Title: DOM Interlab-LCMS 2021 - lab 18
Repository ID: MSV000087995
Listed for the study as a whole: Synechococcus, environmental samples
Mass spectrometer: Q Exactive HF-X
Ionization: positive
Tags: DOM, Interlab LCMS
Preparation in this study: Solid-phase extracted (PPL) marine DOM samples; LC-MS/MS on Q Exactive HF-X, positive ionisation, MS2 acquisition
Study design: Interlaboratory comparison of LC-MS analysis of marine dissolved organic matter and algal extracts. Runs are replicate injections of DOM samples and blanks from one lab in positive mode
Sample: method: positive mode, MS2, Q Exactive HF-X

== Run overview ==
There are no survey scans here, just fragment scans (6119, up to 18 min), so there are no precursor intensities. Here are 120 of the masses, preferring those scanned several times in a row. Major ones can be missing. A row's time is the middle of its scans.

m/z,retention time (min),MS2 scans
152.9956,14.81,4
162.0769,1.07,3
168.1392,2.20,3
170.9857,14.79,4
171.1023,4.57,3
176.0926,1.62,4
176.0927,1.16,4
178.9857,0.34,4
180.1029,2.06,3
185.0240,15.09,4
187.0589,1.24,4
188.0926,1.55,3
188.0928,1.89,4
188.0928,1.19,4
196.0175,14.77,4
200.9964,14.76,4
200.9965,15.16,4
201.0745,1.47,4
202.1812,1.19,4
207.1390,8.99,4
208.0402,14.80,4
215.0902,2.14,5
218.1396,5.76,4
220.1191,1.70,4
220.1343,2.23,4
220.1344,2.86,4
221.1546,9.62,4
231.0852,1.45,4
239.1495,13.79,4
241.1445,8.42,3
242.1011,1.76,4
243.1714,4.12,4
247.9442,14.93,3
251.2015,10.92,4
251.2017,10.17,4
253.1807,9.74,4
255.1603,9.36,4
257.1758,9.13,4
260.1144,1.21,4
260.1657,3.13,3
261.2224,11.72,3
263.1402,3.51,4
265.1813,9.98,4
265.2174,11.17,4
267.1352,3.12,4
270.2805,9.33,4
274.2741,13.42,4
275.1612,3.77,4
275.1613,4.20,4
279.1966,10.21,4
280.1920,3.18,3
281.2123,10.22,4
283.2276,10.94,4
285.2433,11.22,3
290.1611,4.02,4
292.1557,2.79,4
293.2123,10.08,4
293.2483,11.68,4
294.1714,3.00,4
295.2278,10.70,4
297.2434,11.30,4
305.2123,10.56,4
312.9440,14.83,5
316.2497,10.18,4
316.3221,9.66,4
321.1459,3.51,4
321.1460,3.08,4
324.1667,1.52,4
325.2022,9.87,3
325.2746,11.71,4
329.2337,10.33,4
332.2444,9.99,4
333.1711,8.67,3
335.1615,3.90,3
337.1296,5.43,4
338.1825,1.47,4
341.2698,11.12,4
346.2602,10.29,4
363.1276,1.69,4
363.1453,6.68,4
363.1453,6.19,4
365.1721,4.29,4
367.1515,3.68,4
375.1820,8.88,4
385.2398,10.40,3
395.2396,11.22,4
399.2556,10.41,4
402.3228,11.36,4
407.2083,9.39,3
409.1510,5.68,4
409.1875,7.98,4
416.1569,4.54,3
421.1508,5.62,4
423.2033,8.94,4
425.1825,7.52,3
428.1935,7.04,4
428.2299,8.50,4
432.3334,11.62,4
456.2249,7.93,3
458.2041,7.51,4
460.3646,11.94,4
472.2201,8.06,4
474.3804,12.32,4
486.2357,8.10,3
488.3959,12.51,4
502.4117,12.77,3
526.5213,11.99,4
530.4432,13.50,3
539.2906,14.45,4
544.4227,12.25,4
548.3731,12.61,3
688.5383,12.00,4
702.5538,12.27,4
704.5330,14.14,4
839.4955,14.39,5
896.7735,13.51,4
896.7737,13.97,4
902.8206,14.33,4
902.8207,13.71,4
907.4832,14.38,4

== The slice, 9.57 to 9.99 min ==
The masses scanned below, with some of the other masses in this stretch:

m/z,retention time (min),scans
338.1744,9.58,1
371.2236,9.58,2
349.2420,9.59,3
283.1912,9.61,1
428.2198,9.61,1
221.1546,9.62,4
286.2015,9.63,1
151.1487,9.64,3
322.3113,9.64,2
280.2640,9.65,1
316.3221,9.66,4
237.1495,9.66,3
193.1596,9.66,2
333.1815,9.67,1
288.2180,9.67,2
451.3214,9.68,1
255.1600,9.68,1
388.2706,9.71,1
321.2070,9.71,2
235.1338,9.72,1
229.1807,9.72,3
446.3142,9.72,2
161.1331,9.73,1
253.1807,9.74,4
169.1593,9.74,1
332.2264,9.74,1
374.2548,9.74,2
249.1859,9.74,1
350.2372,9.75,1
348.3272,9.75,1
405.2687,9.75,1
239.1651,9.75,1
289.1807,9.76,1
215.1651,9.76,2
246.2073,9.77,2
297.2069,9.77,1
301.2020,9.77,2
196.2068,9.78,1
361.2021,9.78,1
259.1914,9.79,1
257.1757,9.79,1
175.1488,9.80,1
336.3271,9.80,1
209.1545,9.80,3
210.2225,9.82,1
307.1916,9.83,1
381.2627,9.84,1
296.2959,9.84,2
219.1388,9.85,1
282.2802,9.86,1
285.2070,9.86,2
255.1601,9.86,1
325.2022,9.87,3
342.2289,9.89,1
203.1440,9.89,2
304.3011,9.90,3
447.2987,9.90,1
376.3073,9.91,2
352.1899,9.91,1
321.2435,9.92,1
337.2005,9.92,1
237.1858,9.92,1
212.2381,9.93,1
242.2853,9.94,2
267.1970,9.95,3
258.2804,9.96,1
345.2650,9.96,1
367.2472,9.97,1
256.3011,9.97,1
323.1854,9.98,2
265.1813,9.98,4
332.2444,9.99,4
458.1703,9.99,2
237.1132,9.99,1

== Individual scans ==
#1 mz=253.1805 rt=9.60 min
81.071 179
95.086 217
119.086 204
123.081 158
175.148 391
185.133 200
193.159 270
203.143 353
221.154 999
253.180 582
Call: Composition C15H25O3+; not identified further. Confidence 1.00.
Peak assignments: m/z 81.071 C6H9+ | m/z 95.086 C7H11+ | m/z 119.086 C9H11+ | m/z 123.081 C8H11O+ | m/z 175.148 C13H19+ loss of C2H6O3 | m/z 185.133 C14H17+ | m/z 193.159 C13H21O+ loss of C2H4O2 | m/z 203.143 C14H19O+ | m/z 221.154 C14H21O2+ loss of CH4O | m/z 253.180 C15H25O3+ precursor

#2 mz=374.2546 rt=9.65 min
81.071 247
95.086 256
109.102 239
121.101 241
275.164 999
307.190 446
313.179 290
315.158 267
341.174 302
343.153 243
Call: Likely formula C19H32O6 ([M+NH4]+, ion C19H36NO6+). Confidence 0.90.
Peak assignments: m/z 81.071 C6H9+ | m/z 95.086 C7H11+ | m/z 109.102 C8H13+ | m/z 121.101 C9H13+ | m/z 275.164 C17H23O3+ | m/z 307.190 C18H27O4+

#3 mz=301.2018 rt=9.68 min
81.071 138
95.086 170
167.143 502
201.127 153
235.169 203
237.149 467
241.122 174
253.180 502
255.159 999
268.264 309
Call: Likely formula C16H28O5 ([M+H]+, ion C16H29O5+). Confidence 0.84.
Peak assignments: m/z 81.071 C6H9+ | m/z 95.086 C7H11+ | m/z 167.143 C11H19O+ | m/z 201.127 C14H17O+ | m/z 235.169 C15H23O2+ | m/z 237.149 C14H21O3+ | m/z 253.180 C15H25O3+ loss of CH4O2 | m/z 255.159 C14H23O4+ loss of C2H6O

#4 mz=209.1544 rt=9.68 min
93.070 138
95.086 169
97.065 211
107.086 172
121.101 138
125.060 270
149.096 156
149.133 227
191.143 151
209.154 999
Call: Composition C13H21O2+; not identified further. Confidence 1.00.
Peak assignments: m/z 93.070 C7H9+ | m/z 95.086 C7H11+ | m/z 97.065 C6H9O+ | m/z 107.086 C8H11+ | m/z 121.101 C9H13+ loss of C4H8O2 | m/z 125.060 C7H9O2+ loss of C6H12 | m/z 149.096 C10H13O+ loss of C3H8O | m/z 149.133 C11H17+ loss of C2H4O2 | m/z 191.143 C13H19O+ loss of H2O | m/z 209.154 C13H21O2+ precursor

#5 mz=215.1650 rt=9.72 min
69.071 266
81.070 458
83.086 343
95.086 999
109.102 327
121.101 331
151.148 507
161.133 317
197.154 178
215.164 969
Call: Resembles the [M+H-H2O]+ spectrum of Dodecanedioic acid (O=C(O)CCCCCCCCCCC(=O)O, m/z 213.1485); the precursor differs by +H2. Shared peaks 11, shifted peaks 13. That gives C12H23O3+. Treat the relationship as a lead only.
Peak assignments: m/z 69.071 C5H9+ | m/z 81.070 C6H9+ | m/z 83.086 C6H11+ | m/z 95.086 C7H11+ | m/z 109.102 C8H13+ | m/z 121.101 C9H13+ | m/z 151.148 C11H19+ loss of CH2O2 + H2O | m/z 161.133 C12H17+ loss of 3 H2O | m/z 215.164 C12H23O3+ precursor

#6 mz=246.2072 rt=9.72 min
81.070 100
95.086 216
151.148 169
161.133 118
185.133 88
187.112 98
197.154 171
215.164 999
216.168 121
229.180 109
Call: Likely formula C13H24O3 ([M+NH4]+, ion C13H28NO3+). Confidence 0.93.
Peak assignments: m/z 81.070 C6H9+ | m/z 95.086 C7H11+ | m/z 151.148 C11H19+ | m/z 161.133 C12H17+ | m/z 197.154 C12H21O2+ | m/z 215.164 C12H23O3+ loss of CH5N | m/z 229.180 C13H25O3+ loss of NH3
Possible structures for C13H24O3 [M+NH4]+ (probability): methyl 11-oxododecanoate, COC(=O)CCCCCCCCCC(C)=O (0.12) | other (0.88)

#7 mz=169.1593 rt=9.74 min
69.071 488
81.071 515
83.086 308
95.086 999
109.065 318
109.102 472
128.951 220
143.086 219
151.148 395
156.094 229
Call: Likely formula C11H20O ([M+H]+, ion C11H21O+). Confidence 0.83.
Peak assignments: m/z 69.071 C5H9+ | m/z 81.071 C6H9+ loss of C5H12O | m/z 83.086 C6H11+ loss of C5H10O | m/z 95.086 C7H11+ loss of C4H10O | m/z 109.102 C8H13+ loss of C3H8O | m/z 151.148 C11H19+ loss of H2O
Possible structures for C11H20O [M+H]+ (probability): 4,8-Dimethylnona-3,7-dien-2-ol, CC(C)=CCCC(C)=CC(C)O (0.09) | 5,7-dimethylnon-5-en-2-one, CCC(C)C=C(C)CCC(C)=O (0.07) | 6,8-dimethylnon-5-en-2-one, CC(=O)CCC=C(C)CC(C)C (0.06) | 5-methyldec-5-en-2-one, CCCCC=C(C)CCC(C)=O (0.06) | other (0.72)

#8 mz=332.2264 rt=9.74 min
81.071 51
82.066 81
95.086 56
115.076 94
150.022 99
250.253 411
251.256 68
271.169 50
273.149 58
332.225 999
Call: Tentative composition C17H34NO3S+. Confidence 0.76.
Peak assignments: m/z 81.071 C6H9+ | m/z 82.066 C5H8N+ | m/z 95.086 C7H11+ | m/z 115.076 C6H11O2+ | m/z 150.022 C4H8NO3S+ | m/z 250.253 C17H32N+ loss of H2O3S | m/z 332.225 C17H34NO3S+ precursor

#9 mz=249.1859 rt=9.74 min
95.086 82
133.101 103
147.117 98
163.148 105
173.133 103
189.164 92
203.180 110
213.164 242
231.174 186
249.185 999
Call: Composition C16H25O2+; not identified further. Confidence 1.00.
Peak assignments: m/z 95.086 C7H11+ | m/z 133.101 C10H13+ | m/z 147.117 C11H15+ | m/z 163.148 C12H19+ loss of C4H6O2 | m/z 173.133 C13H17+ loss of C3H8O2 | m/z 189.164 C14H21+ loss of C2H4O2 | m/z 203.180 C15H23+ loss of CH2O2 | m/z 213.164 C16H21+ loss of 2 H2O | m/z 231.174 C16H23O+ loss of H2O | m/z 249.185 C16H25O2+ precursor

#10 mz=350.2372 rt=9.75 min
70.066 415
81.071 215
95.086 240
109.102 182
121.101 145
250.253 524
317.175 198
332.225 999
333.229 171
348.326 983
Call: Tentative composition C17H36NO4S+. Confidence 0.69.
Peak assignments: m/z 70.066 C4H8N+ | m/z 81.071 C6H9+ | m/z 95.086 C7H11+ | m/z 109.102 C8H13+ | m/z 121.101 C9H13+ | m/z 250.253 C17H32N+ | m/z 332.225 C17H34NO3S+ loss of H2O

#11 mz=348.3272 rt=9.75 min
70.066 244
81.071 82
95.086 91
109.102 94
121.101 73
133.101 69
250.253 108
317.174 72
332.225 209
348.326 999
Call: Tentative composition C23H42NO+. Confidence 0.69.
Peak assignments: m/z 70.066 C4H8N+ | m/z 81.071 C6H9+ | m/z 95.086 C7H11+ | m/z 109.102 C8H13+ | m/z 121.101 C9H13+ | m/z 133.101 C10H13+ | m/z 250.253 C17H32N+ loss of C6H10O | m/z 348.326 C23H42NO+ precursor

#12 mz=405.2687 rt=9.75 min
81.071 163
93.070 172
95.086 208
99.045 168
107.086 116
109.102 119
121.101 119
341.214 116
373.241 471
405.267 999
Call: Tentative formulas, best first: C21H41O5S+ 0.18. Mass differences fit CH4O to 373.241. By mass alone: 121.101 C9H13+, 109.102 C8H13+, 107.086 C8H11+, 99.045 C5H7O2+, 95.086 C7H11+, 93.070 C7H9+, 81.071 C6H9+.

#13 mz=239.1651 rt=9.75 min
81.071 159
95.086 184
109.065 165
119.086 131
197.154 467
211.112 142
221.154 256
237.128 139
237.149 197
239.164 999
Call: Composition C14H23O3+; not identified further. Confidence 1.00.
Peak assignments: m/z 81.071 C6H9+ | m/z 95.086 C7H11+ | m/z 109.065 C7H9O+ | m/z 119.086 C9H11+ | m/z 197.154 C12H21O2+ loss of C2H2O | m/z 221.154 C14H21O2+ loss of H2O | m/z 239.164 C14H23O3+ precursor

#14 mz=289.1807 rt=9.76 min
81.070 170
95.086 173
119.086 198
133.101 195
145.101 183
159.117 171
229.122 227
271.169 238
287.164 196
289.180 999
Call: Composition C18H25O3+; not identified further. Confidence 0.98.
Peak assignments: m/z 81.070 C6H9+ | m/z 95.086 C7H11+ | m/z 119.086 C9H11+ | m/z 133.101 C10H13+ | m/z 145.101 C11H13+ | m/z 159.117 C12H15+ | m/z 229.122 C15H17O2+ loss of C3H8O | m/z 271.169 C18H23O2+ loss of H2O | m/z 289.180 C18H25O3+ precursor

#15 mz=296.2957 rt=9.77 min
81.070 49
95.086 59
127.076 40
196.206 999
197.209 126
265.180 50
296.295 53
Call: Likely formula C19H37NO ([M+H]+, ion C19H38NO+). Confidence 0.84.
Peak assignments: m/z 81.070 C6H9+ | m/z 95.086 C7H11+ | m/z 196.206 C13H26N+ | m/z 296.295 C19H38NO+ precursor

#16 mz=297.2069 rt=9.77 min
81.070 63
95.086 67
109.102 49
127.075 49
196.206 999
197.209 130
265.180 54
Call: By mass alone: 95.086 C7H11+, 81.070 C6H9+.

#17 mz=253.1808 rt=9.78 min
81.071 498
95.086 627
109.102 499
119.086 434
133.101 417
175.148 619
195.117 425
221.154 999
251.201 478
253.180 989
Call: Composition C15H25O3+; not identified further. Confidence 1.00.
Peak assignments: m/z 81.071 C6H9+ | m/z 95.086 C7H11+ | m/z 109.102 C8H13+ | m/z 119.086 C9H11+ | m/z 133.101 C10H13+ | m/z 175.148 C13H19+ loss of C2H6O3 | m/z 221.154 C14H21O2+ loss of CH4O | m/z 253.180 C15H25O3+ precursor

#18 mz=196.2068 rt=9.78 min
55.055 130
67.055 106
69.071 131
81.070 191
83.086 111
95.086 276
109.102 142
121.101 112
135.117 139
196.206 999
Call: Composition C13H26N+; not identified further. Confidence 0.90.
Peak assignments: m/z 55.055 C4H7+ | m/z 67.055 C5H7+ | m/z 69.071 C5H9+ | m/z 81.070 C6H9+ | m/z 83.086 C6H11+ | m/z 95.086 C7H11+ | m/z 109.102 C8H13+ loss of C5H13N | m/z 196.206 C13H26N+ precursor

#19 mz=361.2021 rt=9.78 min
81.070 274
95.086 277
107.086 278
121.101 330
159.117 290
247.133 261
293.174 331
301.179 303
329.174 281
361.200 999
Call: Composition C21H29O5+; not identified further. Confidence 0.99.
Peak assignments: m/z 81.070 C6H9+ | m/z 95.086 C7H11+ | m/z 107.086 C8H11+ | m/z 121.101 C9H13+ | m/z 159.117 C12H15+ | m/z 247.133 C15H19O3+ | m/z 293.174 C17H25O4+ loss of C4H4O | m/z 301.179 C19H25O3+ loss of C2H4O2 | m/z 329.174 C20H25O4+ loss of CH4O | m/z 361.200 C21H29O5+ precursor

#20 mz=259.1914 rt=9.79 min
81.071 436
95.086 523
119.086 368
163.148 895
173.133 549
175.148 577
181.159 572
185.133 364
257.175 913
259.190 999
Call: Likely formula C14H26O4 ([M+H]+, ion C14H27O4+). Confidence 0.95.
Peak assignments: m/z 81.071 C6H9+ | m/z 95.086 C7H11+ | m/z 119.086 C9H11+ | m/z 163.148 C12H19+ | m/z 173.133 C13H17+ | m/z 175.148 C13H19+ | m/z 181.159 C12H21O+ loss of C2H6O3 | m/z 259.190 C14H27O4+ precursor

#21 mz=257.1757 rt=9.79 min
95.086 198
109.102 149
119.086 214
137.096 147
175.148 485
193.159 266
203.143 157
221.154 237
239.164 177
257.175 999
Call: Composition C14H25O4+; not identified further. Confidence 1.00. Class: Fatty Acyls.
Peak assignments: m/z 95.086 C7H11+ | m/z 109.102 C8H13+ | m/z 119.086 C9H11+ | m/z 137.096 C9H13O+ | m/z 175.148 C13H19+ | m/z 193.159 C13H21O+ loss of CH2O2 + H2O | m/z 203.143 C14H19O+ loss of 3 H2O | m/z 221.154 C14H21O2+ loss of 2 H2O | m/z 239.164 C14H23O3+ loss of H2O | m/z 257.175 C14H25O4+ precursor

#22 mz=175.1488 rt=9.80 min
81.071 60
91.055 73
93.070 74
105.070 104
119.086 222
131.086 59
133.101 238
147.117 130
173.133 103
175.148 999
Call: Composition C13H19+; not identified further. Confidence 1.00.
Peak assignments: m/z 81.071 C6H9+ loss of C7H10 | m/z 91.055 C7H7+ loss of C6H12 | m/z 93.070 C7H9+ loss of C6H10 | m/z 105.070 C8H9+ loss of C5H10 | m/z 119.086 C9H11+ loss of C4H8 | m/z 131.086 C10H11+ loss of C3H8 | m/z 133.101 C10H13+ loss of C3H6 | m/z 147.117 C11H15+ loss of C2H4 | m/z 175.148 C13H19+ precursor
Possible structures for C13H20O [M+H-H2O]+ (probability): 2,5,5-trimethyl-1,3,6,7-tetrahydronaphthalen-2-ol, CC1(O)CC=C2C(=CCCC2(C)C)C1 (0.12) | CC1=CC2=CC(O)CC(C)(C)C2CC1 (in silico) (0.03) | other (0.85)

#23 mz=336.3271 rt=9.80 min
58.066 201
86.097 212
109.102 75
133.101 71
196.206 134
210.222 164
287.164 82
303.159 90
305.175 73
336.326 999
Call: Tentative composition C22H42NO+. Confidence 0.58.
Peak assignments: m/z 58.066 C3H8N+ | m/z 86.097 C5H12N+ | m/z 109.102 C8H13+ | m/z 133.101 C10H13+ | m/z 196.206 C13H26N+ | m/z 210.222 C14H28N+ | m/z 336.326 C22H42NO+ precursor

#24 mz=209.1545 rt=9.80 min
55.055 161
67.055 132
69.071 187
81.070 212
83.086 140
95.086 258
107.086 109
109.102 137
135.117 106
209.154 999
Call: Composition C13H21O2+; not identified further. Confidence 1.00.
Peak assignments: m/z 55.055 C4H7+ | m/z 67.055 C5H7+ | m/z 69.071 C5H9+ | m/z 81.070 C6H9+ | m/z 83.086 C6H11+ | m/z 95.086 C7H11+ | m/z 107.086 C8H11+ | m/z 109.102 C8H13+ | m/z 135.117 C10H15+ loss of C3H6O2 | m/z 209.154 C13H21O2+ precursor

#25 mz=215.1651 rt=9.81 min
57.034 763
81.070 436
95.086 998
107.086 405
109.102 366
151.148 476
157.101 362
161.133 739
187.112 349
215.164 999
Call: Composition C12H23O3+; not identified further. Confidence 1.00.
Peak assignments: m/z 57.034 C3H5O+ | m/z 81.070 C6H9+ | m/z 95.086 C7H11+ | m/z 107.086 C8H11+ | m/z 109.102 C8H13+ | m/z 151.148 C11H19+ loss of CH2O2 + H2O | m/z 161.133 C12H17+ loss of 3 H2O | m/z 215.164 C12H23O3+ precursor

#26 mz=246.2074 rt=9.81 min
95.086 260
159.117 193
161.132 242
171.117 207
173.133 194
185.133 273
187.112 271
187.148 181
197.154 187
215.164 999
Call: Likely formula C13H24O3 ([M+NH4]+, ion C13H28NO3+). Confidence 0.99.
Peak assignments: m/z 95.086 C7H11+ | m/z 161.132 C12H17+ | m/z 197.154 C12H21O2+ | m/z 215.164 C12H23O3+ loss of CH5N

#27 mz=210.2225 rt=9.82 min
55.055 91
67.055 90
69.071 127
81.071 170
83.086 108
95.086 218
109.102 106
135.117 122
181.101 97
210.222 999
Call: Composition C14H28N+; not identified further.

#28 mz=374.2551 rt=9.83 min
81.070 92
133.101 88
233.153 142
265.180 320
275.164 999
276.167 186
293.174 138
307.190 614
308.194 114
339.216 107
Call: Likely formula C19H32O6 ([M+NH4]+, ion C19H36NO6+). Confidence 0.96.
Peak assignments: m/z 81.070 C6H9+ | m/z 133.101 C10H13+ | m/z 265.180 C16H25O3+ | m/z 275.164 C17H23O3+ | m/z 293.174 C17H25O4+ | m/z 307.190 C18H27O4+ | m/z 339.216 C19H31O5+ loss of H2O + NH3

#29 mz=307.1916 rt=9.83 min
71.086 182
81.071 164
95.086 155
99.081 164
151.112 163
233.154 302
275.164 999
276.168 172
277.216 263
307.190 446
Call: Composition C18H27O4+; not identified further. Confidence 1.00.
Peak assignments: m/z 71.086 C5H11+ | m/z 81.071 C6H9+ | m/z 95.086 C7H11+ | m/z 99.081 C6H11O+ | m/z 151.112 C10H15O+ | m/z 233.154 C15H21O2+ loss of C3H6O2 | m/z 275.164 C17H23O3+ loss of CH4O | m/z 307.190 C18H27O4+ precursor

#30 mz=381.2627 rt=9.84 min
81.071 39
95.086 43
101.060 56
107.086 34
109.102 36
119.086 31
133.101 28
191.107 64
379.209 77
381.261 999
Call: Likely formula C20H38O5 ([M+Na]+, ion C20H38NaO5+). This ion alone may not settle the call. Confidence 0.76.
Peak assignments: m/z 81.071 C6H9+ | m/z 95.086 C7H11+ | m/z 101.060 C5H9O2+ | m/z 107.086 C8H11+ | m/z 109.102 C8H13+ | m/z 119.086 C9H11+ | m/z 133.101 C10H13+ | m/z 191.107 C12H15O2+ | m/z 381.261 C20H38NaO5+ precursor

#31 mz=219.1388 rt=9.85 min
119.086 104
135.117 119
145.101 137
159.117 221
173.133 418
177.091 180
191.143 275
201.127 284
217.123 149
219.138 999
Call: Composition C14H19O2+; not identified further. Confidence 1.00.
Peak assignments: m/z 119.086 C9H11+ | m/z 135.117 C10H15+ loss of C4H4O2 | m/z 145.101 C11H13+ loss of C3H6O2 | m/z 159.117 C12H15+ loss of C2H4O2 | m/z 173.133 C13H17+ loss of CH2O2 | m/z 177.091 C11H13O2+ loss of C3H6 | m/z 191.143 C13H19O+ loss of CO | m/z 201.127 C14H17O+ loss of H2O | m/z 219.138 C14H19O2+ precursor

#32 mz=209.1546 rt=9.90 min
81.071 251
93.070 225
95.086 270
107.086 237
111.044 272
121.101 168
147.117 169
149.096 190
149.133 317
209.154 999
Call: Composition C13H21O2+; not identified further. Confidence 1.00.
Peak assignments: m/z 81.071 C6H9+ | m/z 93.070 C7H9+ | m/z 95.086 C7H11+ | m/z 107.086 C8H11+ | m/z 111.044 C6H7O2+ loss of C7H14 | m/z 121.101 C9H13+ loss of C4H8O2 | m/z 147.117 C11H15+ loss of C2H6O2 | m/z 149.096 C10H13O+ loss of C3H8O | m/z 149.133 C11H17+ loss of C2H4O2 | m/z 209.154 C13H21O2+ precursor

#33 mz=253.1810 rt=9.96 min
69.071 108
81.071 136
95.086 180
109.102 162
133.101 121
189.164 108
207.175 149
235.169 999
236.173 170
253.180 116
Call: Composition C15H25O3+; not identified further. Confidence 1.00.
Peak assignments: m/z 69.071 C5H9+ | m/z 81.071 C6H9+ | m/z 95.086 C7H11+ | m/z 109.102 C8H13+ | m/z 133.101 C10H13+ | m/z 189.164 C14H21+ loss of CH2O2 + H2O | m/z 207.175 C14H23O+ loss of CH2O2 | m/z 235.169 C15H23O2+ loss of H2O | m/z 253.180 C15H25O3+ precursor

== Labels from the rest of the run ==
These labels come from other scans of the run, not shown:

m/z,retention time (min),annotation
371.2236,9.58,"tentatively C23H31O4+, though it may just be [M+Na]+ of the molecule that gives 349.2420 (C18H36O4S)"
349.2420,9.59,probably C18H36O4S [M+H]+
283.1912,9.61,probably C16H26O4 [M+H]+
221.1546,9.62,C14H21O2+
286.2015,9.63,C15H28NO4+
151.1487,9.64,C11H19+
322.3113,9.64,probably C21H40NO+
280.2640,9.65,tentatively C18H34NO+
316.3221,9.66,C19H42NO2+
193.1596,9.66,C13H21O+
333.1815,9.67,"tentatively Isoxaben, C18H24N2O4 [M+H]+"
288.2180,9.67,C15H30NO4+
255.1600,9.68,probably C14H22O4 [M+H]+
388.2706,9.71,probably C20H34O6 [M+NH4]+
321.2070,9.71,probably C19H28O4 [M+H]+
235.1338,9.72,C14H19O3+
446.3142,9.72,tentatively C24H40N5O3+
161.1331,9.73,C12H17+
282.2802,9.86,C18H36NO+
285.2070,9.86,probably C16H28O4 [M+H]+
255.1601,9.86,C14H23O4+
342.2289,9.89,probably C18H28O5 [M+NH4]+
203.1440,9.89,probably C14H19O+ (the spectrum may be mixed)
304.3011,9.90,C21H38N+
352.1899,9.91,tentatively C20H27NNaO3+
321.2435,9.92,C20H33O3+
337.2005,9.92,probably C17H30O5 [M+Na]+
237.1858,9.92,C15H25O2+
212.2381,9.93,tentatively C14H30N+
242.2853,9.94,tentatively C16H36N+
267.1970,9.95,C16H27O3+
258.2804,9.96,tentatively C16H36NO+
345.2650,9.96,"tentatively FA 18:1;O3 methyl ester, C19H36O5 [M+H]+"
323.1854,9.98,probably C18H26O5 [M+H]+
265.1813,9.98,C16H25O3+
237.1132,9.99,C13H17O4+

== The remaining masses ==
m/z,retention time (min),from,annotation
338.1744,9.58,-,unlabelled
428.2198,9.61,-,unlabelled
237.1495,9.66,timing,probably [M+H-H2O]+ of the molecule that gives 255.1600 (C14H22O4)
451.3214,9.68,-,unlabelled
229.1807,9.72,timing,probably [M+H]+ of the molecule that gives 246.2073 (C13H24O3)
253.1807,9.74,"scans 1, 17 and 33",C15H25O3+
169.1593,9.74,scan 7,probably C11H20O [M+H]+
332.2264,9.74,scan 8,tentatively C17H34NO3S+
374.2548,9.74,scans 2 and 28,probably C19H32O6 [M+NH4]+
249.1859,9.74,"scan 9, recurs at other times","C16H25O2+ (perhaps background, or a peak's tail)"
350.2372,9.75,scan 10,tentatively C17H36NO4S+
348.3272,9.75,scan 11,tentatively C23H42NO+
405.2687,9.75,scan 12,unlabelled
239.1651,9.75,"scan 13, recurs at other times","C14H23O3+ (perhaps background, or a peak's tail)"
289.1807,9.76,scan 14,C18H25O3+
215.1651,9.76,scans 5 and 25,C12H23O3+
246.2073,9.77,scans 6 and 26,probably C13H24O3 [M+NH4]+
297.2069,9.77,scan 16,unlabelled
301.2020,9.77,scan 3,probably C16H28O5 [M+H]+
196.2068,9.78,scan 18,C13H26N+
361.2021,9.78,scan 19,C21H29O5+
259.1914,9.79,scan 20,probably C14H26O4 [M+H]+
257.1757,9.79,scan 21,C14H25O4+
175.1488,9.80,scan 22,C13H19+
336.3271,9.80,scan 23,tentatively C22H42NO+
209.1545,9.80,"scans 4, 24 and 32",C13H21O2+
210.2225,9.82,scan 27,probably C14H28N+
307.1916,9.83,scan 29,C18H27O4+
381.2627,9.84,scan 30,probably C20H38O5 [M+Na]+
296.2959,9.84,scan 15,probably C19H37NO [M+H]+
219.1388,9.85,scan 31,C14H19O2+
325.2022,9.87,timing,probably [M+H]+ of the molecule that gives 342.2289 (C18H28O5)
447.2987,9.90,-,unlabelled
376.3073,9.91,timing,probably [M+NH4]+ of the molecule that gives 381.2627 (C20H38O5)
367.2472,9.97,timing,probably [M+Na]+ of the molecule that gives 345.2650 (tentatively FA 18:1;O3 methyl ester)
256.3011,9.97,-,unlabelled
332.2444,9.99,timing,probably [M+NH4]+ of the molecule that gives 337.2005 (C17H30O5)
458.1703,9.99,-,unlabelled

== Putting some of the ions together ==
- At 9.68 min, 2 masses probably come from one molecule, C14H22O4: 255.1600 [M+H]+ and 237.1495 [M+H-H2O]+.
- At 9.77 min, 2 masses probably come from one molecule, C13H24O3: 246.2073 [M+NH4]+ and 229.1807 [M+H]+.
- At 9.84 min, 2 masses probably come from one molecule, C20H38O5: 381.2627 [M+Na]+ and 376.3073 [M+NH4]+.
- At 9.89 min, 2 masses probably come from one molecule, C18H28O5: 342.2289 [M+NH4]+ and 325.2022 [M+H]+.
- At 9.92 min, 2 masses probably come from one molecule, C17H30O5: 337.2005 [M+Na]+ and 332.2444 [M+NH4]+.
- At 9.96 min, 2 masses probably come from one molecule, tentatively FA 18:1;O3 methyl ester (C19H36O5): 345.2650 [M+H]+ and 367.2472 [M+Na]+.